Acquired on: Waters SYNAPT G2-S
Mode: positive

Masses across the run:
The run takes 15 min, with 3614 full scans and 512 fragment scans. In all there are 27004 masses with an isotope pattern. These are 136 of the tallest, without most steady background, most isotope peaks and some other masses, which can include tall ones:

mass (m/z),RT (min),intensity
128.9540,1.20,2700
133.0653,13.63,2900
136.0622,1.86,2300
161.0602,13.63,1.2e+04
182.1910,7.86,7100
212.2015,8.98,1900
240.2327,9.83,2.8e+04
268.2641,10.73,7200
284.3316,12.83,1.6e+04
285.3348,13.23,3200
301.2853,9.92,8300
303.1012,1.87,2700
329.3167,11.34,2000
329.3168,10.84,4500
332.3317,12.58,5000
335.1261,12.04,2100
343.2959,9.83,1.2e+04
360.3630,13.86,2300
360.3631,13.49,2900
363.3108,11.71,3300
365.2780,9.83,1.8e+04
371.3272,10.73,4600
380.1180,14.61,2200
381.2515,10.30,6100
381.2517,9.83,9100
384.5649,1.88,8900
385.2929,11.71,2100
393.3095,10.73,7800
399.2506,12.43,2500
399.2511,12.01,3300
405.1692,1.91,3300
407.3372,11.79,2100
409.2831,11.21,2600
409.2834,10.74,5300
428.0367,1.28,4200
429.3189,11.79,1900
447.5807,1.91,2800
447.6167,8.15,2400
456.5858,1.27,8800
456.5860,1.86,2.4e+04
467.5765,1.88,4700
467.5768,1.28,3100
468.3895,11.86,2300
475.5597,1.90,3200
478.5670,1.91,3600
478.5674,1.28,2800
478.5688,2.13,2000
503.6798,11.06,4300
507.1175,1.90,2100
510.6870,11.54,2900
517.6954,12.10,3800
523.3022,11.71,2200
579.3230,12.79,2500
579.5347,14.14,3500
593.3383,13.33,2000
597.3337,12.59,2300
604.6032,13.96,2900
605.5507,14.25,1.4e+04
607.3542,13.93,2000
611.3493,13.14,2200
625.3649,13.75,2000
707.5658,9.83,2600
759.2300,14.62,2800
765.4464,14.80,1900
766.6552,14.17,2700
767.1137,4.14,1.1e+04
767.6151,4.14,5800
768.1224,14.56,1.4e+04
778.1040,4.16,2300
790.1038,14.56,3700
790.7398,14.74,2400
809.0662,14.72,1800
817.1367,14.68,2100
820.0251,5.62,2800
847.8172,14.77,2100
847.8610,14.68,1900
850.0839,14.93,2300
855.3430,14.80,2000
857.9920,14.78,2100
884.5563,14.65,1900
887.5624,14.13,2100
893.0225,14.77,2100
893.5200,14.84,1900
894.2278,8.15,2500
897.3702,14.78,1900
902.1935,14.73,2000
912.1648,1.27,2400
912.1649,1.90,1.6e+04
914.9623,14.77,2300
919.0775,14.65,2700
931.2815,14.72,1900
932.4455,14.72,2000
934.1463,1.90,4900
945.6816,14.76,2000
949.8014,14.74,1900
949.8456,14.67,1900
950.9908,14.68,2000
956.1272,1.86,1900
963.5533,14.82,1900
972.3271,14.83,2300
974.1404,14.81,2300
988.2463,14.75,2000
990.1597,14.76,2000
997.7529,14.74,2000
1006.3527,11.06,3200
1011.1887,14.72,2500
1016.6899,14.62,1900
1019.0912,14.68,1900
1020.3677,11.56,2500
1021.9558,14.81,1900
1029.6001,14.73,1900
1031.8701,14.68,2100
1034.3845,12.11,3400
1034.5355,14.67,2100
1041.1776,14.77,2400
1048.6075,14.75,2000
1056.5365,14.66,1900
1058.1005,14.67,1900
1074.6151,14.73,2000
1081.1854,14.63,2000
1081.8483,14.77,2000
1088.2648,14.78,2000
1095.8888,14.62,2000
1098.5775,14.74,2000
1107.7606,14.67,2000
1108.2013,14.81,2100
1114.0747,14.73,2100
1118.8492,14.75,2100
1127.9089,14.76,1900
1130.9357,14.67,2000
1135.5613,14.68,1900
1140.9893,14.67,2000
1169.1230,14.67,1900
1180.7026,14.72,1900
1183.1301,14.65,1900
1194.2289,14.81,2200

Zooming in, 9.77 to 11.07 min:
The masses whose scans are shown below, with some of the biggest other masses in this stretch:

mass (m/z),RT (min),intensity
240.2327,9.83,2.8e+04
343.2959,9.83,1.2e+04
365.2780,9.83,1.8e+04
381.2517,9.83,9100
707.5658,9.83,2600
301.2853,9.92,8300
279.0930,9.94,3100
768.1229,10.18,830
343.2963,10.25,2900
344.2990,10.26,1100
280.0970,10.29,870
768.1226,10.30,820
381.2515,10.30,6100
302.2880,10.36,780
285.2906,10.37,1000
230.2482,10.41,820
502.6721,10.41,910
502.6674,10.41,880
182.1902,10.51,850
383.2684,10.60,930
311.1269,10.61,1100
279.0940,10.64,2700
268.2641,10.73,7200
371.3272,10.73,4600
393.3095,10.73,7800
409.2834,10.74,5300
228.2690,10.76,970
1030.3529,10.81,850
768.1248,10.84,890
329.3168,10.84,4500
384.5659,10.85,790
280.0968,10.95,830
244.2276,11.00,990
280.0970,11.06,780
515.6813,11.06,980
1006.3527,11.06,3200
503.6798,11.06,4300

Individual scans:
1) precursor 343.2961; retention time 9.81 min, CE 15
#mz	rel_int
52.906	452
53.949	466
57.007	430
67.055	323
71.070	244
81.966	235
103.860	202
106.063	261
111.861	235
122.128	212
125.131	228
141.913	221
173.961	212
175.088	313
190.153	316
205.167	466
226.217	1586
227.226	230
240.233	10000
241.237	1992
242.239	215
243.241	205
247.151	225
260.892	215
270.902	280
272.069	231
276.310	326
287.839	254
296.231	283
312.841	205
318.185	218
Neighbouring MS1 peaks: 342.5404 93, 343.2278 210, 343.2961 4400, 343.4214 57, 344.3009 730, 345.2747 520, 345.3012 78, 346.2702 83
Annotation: Ion formula C19H39N2O3+; adduct and structure open.
Peak formulas, by exact mass: m/z 240.233 C15H30NO+ | m/z 226.217 C14H28NO+

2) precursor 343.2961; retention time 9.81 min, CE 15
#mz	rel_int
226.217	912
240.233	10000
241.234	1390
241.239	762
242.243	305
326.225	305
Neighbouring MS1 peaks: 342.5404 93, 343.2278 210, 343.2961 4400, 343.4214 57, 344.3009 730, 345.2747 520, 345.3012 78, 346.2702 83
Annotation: Ion formula C19H39N2O3+; adduct and structure open. Class: Carboxylic acids and derivatives.
Peak formulas, by exact mass: m/z 240.233 C15H30NO+ | m/z 226.217 C14H28NO+

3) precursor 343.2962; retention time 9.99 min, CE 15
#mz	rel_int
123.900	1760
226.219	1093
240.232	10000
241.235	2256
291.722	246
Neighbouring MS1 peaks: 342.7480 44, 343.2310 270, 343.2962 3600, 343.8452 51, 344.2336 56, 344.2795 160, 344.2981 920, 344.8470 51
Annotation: Ion formula C19H39N2O3+; adduct and structure open. Class: Carboxylic acids and derivatives.
Peak formulas, by exact mass: m/z 240.232 C15H30NO+

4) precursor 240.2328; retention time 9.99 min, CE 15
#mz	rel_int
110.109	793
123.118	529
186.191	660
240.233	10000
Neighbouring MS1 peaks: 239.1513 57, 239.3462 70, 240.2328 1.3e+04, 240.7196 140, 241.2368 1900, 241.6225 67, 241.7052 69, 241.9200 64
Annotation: Ion formula C15H30NO+; adduct and structure open. Possibly formed in the source.
Peak formulas, by exact mass: m/z 240.233 C15H30NO+ (precursor) | m/z 123.118 C9H15+

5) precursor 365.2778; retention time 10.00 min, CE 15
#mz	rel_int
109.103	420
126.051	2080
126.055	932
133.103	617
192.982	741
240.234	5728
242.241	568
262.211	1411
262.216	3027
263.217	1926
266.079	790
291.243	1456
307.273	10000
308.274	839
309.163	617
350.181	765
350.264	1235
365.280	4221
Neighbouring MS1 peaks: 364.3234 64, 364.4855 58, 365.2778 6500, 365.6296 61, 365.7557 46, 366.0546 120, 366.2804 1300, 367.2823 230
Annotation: Comes out with scan 1, and together they fit one molecule, C19H38N2O3, as [M+H]+ there and [M+Na]+ here. Lauramidopropyl betaine, CCCCCCCCCCCC(=O)NCCC[N+](C)(C)CC(=O)[O-] or a close isomer (C19H38N2O3, [M+Na]+).
Peak formulas, by exact mass: m/z 365.280 C19H38N2NaO3+ (precursor) | m/z 291.243 C18H31N2O+ | m/z 262.216 C17H28NO+ | m/z 262.211 C15H29NNaO+ | m/z 240.234 C15H30NO+ | m/z 126.055 C6H8NO2+ | m/z 126.051 C4H9NNaO2+

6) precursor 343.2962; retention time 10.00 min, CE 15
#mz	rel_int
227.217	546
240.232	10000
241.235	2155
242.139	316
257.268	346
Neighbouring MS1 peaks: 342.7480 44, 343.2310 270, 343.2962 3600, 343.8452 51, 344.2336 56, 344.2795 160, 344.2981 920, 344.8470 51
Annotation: Appears at about the same time as scan 5, and together they fit one molecule, C19H38N2O3, as [M+Na]+ there and [M+H]+ here. So this ion is probably C19H39N2O3+.
Peak formulas, by exact mass: m/z 240.232 C15H30NO+

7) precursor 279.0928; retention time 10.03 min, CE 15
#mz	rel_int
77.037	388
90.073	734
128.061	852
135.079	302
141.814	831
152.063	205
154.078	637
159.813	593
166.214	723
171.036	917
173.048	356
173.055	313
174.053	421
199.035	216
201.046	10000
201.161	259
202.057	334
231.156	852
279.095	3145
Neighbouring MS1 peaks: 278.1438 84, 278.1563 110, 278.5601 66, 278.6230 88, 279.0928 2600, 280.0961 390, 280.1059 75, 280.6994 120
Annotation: [M+H]+ of C18H15OP: Triphenylphosphine oxide, O=P(c1ccccc1)(c1ccccc1)c1ccccc1. Class: Benzene and substituted derivatives.
Peak formulas, by exact mass: m/z 279.095 C18H16OP+ (precursor) | m/z 201.046 C12H10OP+ (loss of C6H6)
Possible structures for C18H15OP [M+H]+ (probability): Triphenylphosphine oxide, O=P(c1ccccc1)(c1ccccc1)c1ccccc1 1.00 | other 0.00

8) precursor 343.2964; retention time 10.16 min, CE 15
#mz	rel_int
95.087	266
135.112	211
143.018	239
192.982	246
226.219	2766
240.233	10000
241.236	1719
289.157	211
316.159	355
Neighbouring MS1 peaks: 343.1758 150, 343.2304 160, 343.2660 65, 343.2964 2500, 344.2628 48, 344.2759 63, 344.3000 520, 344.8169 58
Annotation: Ion formula C19H39N2O3+; adduct and structure open.
Peak formulas, by exact mass: m/z 240.233 C15H30NO+

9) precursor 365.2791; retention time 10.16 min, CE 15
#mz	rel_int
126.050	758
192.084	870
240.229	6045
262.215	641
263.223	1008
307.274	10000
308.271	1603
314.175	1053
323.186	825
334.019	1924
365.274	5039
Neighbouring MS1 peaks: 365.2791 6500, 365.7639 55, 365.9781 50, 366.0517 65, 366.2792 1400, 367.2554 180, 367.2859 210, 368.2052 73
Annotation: This mass peaks at the same time as that of scan 1, and together they fit one molecule, C19H38N2O3, as [M+H]+ there and [M+Na]+ here. Lauramidopropyl betaine, CCCCCCCCCCCC(=O)NCCC[N+](C)(C)CC(=O)[O-] or a close isomer (C19H38N2O3, [M+Na]+).
Peak formulas, by exact mass: m/z 365.274 C19H38N2NaO3+ (precursor) | m/z 240.229 C15H30NO+ | m/z 126.050 C4H9NNaO2+

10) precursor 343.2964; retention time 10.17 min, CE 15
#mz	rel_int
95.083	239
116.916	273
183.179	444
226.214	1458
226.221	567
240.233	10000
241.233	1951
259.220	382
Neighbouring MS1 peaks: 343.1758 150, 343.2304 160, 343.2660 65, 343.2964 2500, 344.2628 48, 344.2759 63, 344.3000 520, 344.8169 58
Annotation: Ion formula C19H39N2O3+; adduct and structure open.
Peak formulas, by exact mass: m/z 240.233 C15H30NO+ | m/z 226.214 C14H28NO+

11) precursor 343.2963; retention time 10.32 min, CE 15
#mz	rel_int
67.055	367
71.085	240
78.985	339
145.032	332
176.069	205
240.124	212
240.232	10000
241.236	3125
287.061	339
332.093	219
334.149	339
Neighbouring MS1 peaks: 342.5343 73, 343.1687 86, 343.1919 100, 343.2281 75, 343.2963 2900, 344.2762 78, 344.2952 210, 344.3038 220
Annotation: Ion formula C19H39N2O3+; adduct and structure open.
Peak formulas, by exact mass: m/z 240.232 C15H30NO+

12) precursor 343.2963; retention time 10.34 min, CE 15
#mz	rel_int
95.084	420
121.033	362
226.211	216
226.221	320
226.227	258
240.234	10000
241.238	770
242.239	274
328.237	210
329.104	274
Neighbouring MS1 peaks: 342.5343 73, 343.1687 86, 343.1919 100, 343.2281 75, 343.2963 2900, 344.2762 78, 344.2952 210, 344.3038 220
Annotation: Ion formula C19H39N2O3+; adduct and structure open.
Peak formulas, by exact mass: m/z 240.234 C15H30NO+ | m/z 95.084 C7H11+

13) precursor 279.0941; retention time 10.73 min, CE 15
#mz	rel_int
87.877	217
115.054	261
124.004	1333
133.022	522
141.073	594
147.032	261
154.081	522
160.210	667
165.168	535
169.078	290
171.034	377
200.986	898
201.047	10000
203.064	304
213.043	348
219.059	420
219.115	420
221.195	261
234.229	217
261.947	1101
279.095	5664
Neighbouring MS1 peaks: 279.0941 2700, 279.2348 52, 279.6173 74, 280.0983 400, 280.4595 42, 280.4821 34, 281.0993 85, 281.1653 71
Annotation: [M+H]+ of C18H15OP: Triphenylphosphine oxide, O=P(c1ccccc1)(c1ccccc1)c1ccccc1.
Peak formulas, by exact mass: m/z 279.095 C18H16OP+ (precursor) | m/z 201.047 C12H10OP+ (loss of C6H6)
Possible structures for C18H15OP [M+H]+ (probability): Triphenylphosphine oxide, O=P(c1ccccc1)(c1ccccc1)c1ccccc1 1.00 | other 0.00

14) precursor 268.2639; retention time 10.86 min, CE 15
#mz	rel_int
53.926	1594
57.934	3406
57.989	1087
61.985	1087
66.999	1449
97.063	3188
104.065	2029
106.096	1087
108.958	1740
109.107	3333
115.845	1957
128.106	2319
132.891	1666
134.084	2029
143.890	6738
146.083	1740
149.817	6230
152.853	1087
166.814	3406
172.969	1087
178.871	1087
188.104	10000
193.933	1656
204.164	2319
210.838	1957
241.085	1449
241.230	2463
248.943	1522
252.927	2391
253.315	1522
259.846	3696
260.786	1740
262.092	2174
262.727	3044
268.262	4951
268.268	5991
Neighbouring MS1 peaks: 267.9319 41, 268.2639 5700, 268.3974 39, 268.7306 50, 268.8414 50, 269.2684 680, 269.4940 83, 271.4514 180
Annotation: Best ion formula, uncertain: C17H34NO+. This scan alone may not settle the call. Much of the strong signal is not assigned to this ion.

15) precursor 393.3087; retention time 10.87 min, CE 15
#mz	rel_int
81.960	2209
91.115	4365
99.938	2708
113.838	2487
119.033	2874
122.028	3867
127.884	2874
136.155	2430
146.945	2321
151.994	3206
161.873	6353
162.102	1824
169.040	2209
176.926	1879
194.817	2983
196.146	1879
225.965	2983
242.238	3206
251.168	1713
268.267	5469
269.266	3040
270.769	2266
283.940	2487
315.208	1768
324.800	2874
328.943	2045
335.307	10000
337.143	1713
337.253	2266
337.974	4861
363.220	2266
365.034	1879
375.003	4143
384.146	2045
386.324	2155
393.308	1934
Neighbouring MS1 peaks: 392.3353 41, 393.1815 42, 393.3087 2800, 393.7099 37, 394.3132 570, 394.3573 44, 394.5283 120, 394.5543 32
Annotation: Best ion formula, uncertain: C21H42N2NaO3+. This ion alone may not settle the call. Much of the strong signal is not assigned to this ion.

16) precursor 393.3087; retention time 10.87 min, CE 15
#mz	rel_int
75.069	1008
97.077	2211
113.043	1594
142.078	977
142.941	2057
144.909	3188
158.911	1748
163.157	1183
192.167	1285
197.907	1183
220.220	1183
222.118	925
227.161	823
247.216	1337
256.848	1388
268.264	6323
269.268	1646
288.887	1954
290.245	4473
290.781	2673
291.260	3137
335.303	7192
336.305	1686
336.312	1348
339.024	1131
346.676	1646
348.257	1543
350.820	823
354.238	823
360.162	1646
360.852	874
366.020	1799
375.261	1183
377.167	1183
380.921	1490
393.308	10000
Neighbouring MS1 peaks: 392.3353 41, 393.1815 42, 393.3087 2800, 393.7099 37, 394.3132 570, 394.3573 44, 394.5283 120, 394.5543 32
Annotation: Best ion formula, uncertain: C21H42N2NaO3+. This ion alone may not settle the call.

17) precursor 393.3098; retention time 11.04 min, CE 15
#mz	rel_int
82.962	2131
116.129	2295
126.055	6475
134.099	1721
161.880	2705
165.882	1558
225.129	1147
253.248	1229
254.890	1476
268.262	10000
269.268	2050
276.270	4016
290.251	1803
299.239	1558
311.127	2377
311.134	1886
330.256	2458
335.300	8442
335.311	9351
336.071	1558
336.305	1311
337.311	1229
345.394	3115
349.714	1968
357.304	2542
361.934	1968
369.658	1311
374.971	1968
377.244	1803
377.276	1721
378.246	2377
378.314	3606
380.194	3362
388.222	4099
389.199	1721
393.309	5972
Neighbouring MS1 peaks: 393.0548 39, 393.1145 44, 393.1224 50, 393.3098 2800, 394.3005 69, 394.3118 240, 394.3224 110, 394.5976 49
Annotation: Best ion formula, uncertain: C21H42N2NaO3+. This ion alone may not settle the call.

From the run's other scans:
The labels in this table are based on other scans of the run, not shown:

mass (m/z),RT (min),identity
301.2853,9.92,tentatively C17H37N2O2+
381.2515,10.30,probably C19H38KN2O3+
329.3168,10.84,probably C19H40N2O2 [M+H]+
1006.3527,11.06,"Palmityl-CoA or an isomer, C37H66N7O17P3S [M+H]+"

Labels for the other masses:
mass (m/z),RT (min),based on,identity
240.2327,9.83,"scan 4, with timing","C15H30NO+, probably an in-source fragment of the molecule that gives 365.2780 (Lauramidopropyl betaine or an isomer), usually a lab contaminant"
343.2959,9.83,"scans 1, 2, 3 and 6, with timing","probably [M+H]+ of the molecule that gives 365.2780 (Lauramidopropyl betaine or an isomer), usually a lab contaminant"
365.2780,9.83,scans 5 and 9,"Lauramidopropyl betaine or an isomer, C19H38N2O3 [M+Na]+, usually a lab contaminant"
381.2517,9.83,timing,"probably [M+K]+ of the molecule that gives 365.2780 (Lauramidopropyl betaine or an isomer), usually a lab contaminant"
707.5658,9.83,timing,"probably [2M+Na]+ of the molecule that gives 365.2780 (Lauramidopropyl betaine or an isomer), usually a lab contaminant"
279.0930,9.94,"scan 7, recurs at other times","Triphenylphosphine oxide, C18H15OP [M+H]+, usually a lab contaminant (perhaps background, or a peak's tail)"
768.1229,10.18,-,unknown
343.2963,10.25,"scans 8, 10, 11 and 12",C19H39N2O3+
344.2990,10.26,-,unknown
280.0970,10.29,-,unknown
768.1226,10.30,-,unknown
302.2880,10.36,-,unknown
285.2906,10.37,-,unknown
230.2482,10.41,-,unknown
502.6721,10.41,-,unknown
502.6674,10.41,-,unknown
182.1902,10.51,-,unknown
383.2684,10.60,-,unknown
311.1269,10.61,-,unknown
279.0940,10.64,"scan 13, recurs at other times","Triphenylphosphine oxide, C18H15OP [M+H]+, usually a lab contaminant (perhaps background, or a peak's tail)"
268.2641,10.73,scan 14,tentatively C17H34NO+ (the spectrum may be mixed)
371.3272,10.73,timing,probably [M+H]+ of the molecule that gives 393.3095 (tentatively C21H42N2O3)
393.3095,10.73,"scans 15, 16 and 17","tentatively C21H42N2NaO3+ (the spectrum may be mixed), which with 371.3272 and 409.2834 fits [M+Na]+ of C21H42N2O3"
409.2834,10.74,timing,probably [M+K]+ of the molecule that gives 393.3095 (tentatively C21H42N2O3)
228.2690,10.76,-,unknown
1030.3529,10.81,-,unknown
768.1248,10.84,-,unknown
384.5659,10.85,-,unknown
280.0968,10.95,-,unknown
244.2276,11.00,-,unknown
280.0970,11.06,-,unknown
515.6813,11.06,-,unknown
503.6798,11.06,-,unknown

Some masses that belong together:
- At 9.83 min, 5 masses probably come from one molecule, Lauramidopropyl betaine or an isomer (C19H38N2O3), usually a lab contaminant: 365.2780 [M+Na]+, 343.2959 [M+H]+, 381.2517 [M+K]+, 707.5658 [2M+Na]+ and 240.2327 fragment.
- At 10.73 min, 3 masses probably come from one molecule, C21H42N2O3: 393.3095 [M+Na]+, 371.3272 [M+H]+ and 409.2834 [M+K]+.